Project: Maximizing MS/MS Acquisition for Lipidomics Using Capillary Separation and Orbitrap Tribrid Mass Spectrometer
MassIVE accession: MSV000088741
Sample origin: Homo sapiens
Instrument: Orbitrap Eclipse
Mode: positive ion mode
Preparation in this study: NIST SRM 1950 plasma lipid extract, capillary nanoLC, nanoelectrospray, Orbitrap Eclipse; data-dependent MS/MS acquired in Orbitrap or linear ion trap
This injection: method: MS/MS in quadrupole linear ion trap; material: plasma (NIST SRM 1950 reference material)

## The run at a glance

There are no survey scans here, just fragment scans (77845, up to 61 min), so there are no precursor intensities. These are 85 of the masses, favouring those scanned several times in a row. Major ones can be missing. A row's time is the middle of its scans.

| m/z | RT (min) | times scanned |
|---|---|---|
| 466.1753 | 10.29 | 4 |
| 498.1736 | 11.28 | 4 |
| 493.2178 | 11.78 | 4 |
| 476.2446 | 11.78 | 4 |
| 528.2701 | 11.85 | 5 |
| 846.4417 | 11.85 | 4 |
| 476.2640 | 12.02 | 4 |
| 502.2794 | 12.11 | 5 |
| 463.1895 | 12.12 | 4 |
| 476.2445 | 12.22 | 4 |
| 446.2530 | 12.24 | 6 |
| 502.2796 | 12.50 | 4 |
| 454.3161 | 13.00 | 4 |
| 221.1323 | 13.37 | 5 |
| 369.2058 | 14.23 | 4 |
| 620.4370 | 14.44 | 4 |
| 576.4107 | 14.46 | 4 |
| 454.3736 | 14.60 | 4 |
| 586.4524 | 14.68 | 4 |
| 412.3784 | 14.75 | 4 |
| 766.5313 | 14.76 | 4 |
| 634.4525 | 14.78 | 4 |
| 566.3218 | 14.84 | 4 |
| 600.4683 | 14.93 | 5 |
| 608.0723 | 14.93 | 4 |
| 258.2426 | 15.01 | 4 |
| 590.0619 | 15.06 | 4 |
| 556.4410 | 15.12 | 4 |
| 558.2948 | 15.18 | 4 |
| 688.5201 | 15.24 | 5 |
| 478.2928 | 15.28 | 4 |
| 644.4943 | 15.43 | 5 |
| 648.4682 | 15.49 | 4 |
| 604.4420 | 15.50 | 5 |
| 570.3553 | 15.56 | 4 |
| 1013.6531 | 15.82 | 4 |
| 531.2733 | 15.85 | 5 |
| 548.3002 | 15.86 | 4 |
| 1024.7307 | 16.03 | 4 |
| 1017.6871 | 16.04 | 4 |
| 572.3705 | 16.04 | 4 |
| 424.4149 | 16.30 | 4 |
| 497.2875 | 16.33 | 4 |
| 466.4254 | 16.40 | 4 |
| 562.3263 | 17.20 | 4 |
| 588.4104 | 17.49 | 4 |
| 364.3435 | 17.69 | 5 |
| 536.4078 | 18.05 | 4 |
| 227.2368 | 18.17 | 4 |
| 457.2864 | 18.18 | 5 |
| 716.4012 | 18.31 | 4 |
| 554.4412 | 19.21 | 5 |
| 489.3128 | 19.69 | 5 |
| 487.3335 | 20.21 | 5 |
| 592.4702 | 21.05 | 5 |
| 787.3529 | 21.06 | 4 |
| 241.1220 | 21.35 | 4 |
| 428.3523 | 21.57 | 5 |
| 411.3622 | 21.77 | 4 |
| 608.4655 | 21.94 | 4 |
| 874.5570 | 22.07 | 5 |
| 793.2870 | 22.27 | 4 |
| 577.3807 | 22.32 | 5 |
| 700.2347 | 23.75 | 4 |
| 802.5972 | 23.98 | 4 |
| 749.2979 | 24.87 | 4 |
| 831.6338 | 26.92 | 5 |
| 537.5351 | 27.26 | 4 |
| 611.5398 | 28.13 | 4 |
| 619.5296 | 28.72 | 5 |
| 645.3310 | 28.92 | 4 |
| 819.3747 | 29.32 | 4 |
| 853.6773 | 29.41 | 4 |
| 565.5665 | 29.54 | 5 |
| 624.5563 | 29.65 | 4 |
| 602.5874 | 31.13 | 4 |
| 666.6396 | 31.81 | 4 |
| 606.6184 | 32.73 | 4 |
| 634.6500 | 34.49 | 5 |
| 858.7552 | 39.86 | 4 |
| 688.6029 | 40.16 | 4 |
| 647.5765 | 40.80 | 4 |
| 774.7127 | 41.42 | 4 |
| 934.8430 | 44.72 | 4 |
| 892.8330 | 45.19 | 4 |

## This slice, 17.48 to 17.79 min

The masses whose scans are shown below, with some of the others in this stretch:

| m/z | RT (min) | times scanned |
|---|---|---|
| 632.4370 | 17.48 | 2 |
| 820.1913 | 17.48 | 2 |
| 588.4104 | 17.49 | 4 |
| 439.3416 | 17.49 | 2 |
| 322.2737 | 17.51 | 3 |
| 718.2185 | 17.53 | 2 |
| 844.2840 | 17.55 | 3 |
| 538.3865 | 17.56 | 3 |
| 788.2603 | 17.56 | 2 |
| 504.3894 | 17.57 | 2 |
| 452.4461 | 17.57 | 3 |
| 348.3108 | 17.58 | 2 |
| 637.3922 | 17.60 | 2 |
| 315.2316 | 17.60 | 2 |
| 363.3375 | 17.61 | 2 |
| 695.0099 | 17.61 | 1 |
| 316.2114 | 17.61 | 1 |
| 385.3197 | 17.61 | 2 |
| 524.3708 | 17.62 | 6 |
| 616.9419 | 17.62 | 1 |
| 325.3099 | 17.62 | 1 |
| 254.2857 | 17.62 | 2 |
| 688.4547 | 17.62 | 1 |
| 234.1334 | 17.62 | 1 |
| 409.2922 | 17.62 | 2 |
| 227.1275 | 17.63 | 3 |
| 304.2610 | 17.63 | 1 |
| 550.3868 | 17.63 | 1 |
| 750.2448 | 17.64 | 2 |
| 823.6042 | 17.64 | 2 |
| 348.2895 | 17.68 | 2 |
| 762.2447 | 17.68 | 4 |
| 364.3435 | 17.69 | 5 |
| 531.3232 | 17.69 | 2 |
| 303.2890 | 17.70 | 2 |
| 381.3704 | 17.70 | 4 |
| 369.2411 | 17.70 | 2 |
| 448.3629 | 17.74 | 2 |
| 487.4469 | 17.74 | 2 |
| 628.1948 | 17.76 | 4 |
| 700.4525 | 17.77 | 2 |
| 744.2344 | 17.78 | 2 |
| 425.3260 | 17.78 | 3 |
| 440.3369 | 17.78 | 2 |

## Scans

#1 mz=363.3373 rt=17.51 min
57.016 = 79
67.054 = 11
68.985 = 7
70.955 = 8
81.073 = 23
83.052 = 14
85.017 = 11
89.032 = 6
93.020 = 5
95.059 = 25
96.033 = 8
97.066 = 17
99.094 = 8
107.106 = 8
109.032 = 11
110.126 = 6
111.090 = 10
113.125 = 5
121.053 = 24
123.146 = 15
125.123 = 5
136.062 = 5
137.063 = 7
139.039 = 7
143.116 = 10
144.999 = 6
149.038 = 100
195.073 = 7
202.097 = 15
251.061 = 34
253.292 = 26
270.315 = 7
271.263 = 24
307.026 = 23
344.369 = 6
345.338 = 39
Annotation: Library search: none. No confident formula.

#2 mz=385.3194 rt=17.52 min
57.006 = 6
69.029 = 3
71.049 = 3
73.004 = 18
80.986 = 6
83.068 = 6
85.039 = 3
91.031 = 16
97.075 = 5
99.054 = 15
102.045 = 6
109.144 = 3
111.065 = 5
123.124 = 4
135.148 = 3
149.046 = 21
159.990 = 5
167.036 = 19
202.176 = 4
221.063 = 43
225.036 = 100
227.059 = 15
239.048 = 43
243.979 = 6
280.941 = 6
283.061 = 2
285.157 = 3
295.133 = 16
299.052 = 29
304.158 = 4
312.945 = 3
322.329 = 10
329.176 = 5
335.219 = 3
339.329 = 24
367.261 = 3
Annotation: Reads as siloxane background ion. This scan alone may not settle the call.

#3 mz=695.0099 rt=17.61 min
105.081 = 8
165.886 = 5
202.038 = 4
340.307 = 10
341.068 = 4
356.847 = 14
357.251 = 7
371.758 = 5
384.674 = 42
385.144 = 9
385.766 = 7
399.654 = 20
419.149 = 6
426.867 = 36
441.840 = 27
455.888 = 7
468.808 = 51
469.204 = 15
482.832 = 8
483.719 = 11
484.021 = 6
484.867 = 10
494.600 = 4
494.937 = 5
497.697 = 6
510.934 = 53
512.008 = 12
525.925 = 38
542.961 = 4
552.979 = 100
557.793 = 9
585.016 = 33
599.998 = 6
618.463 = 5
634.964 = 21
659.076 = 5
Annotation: Reads as inorganic or metal-containing ion.

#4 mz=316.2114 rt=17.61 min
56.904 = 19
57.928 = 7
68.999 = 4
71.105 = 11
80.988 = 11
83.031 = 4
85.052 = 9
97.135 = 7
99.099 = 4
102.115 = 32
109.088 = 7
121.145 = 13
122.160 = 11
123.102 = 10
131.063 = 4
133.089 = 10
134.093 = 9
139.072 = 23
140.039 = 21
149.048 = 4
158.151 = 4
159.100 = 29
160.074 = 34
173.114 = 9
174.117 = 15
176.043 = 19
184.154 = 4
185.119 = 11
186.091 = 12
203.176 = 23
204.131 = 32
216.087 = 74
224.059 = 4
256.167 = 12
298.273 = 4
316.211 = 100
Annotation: Best ion formula, uncertain: C16H30NO5+. This scan alone may not settle the call.

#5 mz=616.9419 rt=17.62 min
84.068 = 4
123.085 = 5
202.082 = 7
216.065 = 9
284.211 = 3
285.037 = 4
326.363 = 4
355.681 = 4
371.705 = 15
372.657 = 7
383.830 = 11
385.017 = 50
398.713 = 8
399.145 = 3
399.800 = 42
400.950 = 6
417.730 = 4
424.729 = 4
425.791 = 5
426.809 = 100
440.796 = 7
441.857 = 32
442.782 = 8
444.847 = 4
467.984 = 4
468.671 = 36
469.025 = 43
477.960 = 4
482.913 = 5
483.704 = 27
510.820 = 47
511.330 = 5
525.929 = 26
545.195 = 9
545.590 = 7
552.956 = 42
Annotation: Reads as inorganic or metal-containing ion.

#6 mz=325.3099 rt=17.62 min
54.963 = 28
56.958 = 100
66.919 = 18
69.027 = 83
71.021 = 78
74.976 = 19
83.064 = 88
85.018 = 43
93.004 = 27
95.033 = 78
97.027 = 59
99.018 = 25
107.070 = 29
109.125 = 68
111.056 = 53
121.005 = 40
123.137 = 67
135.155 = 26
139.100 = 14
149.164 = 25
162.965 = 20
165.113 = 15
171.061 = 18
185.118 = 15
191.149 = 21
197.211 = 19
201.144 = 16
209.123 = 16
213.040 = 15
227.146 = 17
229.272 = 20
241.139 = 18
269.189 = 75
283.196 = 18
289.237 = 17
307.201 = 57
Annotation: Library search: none. No confident formula.

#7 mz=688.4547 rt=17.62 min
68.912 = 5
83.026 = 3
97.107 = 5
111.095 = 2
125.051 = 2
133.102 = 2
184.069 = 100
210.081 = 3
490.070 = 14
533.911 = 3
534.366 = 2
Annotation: Best ion formula, uncertain: C36H67NO9P+.

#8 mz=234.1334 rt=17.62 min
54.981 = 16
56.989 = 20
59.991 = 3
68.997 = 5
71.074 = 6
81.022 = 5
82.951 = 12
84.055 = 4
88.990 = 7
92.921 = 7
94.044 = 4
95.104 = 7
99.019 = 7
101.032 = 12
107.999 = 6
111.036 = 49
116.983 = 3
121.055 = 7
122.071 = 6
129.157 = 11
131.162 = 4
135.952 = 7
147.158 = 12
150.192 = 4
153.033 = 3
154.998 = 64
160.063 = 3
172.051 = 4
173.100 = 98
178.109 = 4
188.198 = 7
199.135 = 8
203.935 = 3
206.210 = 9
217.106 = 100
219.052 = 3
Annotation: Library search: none. No confident formula. Losses from the precursor: NH3 to 217.106.

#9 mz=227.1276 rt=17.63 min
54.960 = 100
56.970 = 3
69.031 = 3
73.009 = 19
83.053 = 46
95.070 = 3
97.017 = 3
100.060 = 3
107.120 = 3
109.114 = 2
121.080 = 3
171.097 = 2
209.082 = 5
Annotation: Ion formula C12H19O4+; adduct and structure open. This scan alone may not settle the call. Much of the strong signal is not assigned to this ion.

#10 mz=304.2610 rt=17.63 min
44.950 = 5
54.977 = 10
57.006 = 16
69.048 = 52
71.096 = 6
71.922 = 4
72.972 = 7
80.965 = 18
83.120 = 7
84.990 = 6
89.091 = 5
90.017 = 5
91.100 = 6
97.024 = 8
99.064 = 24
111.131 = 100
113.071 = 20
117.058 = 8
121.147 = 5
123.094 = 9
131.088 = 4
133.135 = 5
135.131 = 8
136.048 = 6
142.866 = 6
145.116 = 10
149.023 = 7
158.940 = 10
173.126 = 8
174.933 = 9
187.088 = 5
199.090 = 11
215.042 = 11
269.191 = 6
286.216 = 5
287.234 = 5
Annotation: Best ion formula, uncertain: C18H35NNaO+. This ion alone may not settle the call. Much of the strong signal is not assigned to this ion.

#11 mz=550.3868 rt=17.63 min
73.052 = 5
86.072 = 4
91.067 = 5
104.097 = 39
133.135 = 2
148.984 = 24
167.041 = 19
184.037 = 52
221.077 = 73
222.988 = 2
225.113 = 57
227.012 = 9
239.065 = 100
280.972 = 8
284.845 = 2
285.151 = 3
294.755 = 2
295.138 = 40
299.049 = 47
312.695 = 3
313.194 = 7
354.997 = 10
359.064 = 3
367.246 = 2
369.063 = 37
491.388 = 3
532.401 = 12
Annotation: Best ion formula, uncertain: C28H57NO7P+. This scan alone may not settle the call. Much of the strong signal is not assigned to this ion.

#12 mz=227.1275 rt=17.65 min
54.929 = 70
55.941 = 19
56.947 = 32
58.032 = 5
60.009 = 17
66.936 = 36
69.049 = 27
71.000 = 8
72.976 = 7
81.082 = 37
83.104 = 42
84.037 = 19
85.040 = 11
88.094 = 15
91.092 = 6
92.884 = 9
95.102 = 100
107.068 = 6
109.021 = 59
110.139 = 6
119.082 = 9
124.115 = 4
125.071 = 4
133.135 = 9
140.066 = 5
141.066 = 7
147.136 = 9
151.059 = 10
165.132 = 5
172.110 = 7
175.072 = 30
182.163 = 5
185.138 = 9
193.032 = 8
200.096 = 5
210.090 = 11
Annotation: Ion formula C12H19O4+; adduct and structure open. This scan alone may not settle the call. Much of the strong signal is not assigned to this ion.

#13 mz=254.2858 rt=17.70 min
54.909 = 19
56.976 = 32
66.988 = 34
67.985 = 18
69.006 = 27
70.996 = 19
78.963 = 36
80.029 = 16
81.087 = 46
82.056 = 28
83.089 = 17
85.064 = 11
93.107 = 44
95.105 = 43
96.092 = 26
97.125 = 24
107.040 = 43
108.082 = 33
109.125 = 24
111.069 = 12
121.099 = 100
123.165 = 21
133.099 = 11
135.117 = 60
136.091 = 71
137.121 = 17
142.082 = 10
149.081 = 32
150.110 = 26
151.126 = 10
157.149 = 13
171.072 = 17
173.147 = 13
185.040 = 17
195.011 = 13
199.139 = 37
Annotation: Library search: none. No confident formula.

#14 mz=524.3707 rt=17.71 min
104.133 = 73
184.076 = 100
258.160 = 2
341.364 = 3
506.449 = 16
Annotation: Ion formula C26H55NO7P+; adduct and structure open. Likely class: Glycerophospholipids.
Annotated peaks:
- 184.076 C12H10NO+

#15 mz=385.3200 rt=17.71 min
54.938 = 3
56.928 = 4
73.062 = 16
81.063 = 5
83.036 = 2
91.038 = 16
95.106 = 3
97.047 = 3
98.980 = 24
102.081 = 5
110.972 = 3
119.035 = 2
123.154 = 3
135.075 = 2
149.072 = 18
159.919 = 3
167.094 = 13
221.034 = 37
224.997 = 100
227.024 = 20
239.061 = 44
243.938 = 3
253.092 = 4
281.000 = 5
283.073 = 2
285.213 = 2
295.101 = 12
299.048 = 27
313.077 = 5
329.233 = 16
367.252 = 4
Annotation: Reads as siloxane background ion. This scan alone may not settle the call.

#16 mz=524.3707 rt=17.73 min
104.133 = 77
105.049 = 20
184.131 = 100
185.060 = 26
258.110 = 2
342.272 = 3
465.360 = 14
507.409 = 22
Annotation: Best ion formula, uncertain: C26H55NO7P+. This scan alone may not settle the call. Much of the strong signal is not assigned to this ion.

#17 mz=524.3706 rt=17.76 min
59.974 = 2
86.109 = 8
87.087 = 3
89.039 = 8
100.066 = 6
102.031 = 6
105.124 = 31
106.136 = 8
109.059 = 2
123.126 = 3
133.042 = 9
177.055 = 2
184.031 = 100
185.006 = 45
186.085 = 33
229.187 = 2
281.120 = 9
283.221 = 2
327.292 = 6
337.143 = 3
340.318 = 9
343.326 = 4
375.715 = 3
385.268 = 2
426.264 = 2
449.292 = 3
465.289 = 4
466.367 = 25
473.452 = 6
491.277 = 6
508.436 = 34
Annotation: Ion formula C26H55NO7P+; adduct and structure open. This scan alone may not settle the call. Much of the strong signal is not assigned to this ion.

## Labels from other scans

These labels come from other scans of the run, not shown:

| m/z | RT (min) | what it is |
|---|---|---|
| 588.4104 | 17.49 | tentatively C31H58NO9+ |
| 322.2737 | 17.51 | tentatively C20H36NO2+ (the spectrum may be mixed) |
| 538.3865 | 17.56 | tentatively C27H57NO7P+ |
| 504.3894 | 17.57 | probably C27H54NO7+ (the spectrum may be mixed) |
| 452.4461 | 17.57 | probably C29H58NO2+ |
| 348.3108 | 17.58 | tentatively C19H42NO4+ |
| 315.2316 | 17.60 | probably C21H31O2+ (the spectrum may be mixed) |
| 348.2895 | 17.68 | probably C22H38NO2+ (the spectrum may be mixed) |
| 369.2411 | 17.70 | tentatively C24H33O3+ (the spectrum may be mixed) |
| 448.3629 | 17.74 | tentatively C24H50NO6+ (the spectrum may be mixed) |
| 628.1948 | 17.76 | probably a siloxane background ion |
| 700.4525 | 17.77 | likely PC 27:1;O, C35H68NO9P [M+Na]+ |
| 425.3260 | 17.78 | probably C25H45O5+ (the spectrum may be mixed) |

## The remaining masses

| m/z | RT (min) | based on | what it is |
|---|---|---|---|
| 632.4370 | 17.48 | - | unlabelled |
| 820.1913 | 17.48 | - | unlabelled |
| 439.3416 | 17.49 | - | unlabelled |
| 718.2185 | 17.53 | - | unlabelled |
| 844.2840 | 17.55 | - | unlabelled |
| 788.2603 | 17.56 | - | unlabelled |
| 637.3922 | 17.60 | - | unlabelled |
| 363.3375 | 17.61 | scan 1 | unlabelled |
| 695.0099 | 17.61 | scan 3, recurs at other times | probably an inorganic or metal-containing ion (perhaps background, or a peak's tail) |
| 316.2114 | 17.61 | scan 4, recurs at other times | tentatively C16H30NO5+ (perhaps background, or a peak's tail) |
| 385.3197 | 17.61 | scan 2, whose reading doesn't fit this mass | unlabelled |
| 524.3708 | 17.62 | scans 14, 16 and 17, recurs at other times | C26H55NO7P+ (perhaps background, or a peak's tail) |
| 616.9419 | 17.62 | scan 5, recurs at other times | probably an inorganic or metal-containing ion (perhaps background, or a peak's tail) |
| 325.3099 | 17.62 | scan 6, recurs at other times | unlabelled (perhaps background, or a peak's tail) |
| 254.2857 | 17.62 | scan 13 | unlabelled |
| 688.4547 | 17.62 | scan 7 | tentatively C36H67NO9P+ |
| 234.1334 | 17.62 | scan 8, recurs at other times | unlabelled (perhaps background, or a peak's tail) |
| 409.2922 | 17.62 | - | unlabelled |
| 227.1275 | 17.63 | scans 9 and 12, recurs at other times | probably C12H19O4+ (the spectrum may be mixed) (perhaps background, or a peak's tail) |
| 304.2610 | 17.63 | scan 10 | tentatively C18H35NNaO+ (the spectrum may be mixed) |
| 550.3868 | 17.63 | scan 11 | tentatively C28H57NO7P+ (the spectrum may be mixed) |
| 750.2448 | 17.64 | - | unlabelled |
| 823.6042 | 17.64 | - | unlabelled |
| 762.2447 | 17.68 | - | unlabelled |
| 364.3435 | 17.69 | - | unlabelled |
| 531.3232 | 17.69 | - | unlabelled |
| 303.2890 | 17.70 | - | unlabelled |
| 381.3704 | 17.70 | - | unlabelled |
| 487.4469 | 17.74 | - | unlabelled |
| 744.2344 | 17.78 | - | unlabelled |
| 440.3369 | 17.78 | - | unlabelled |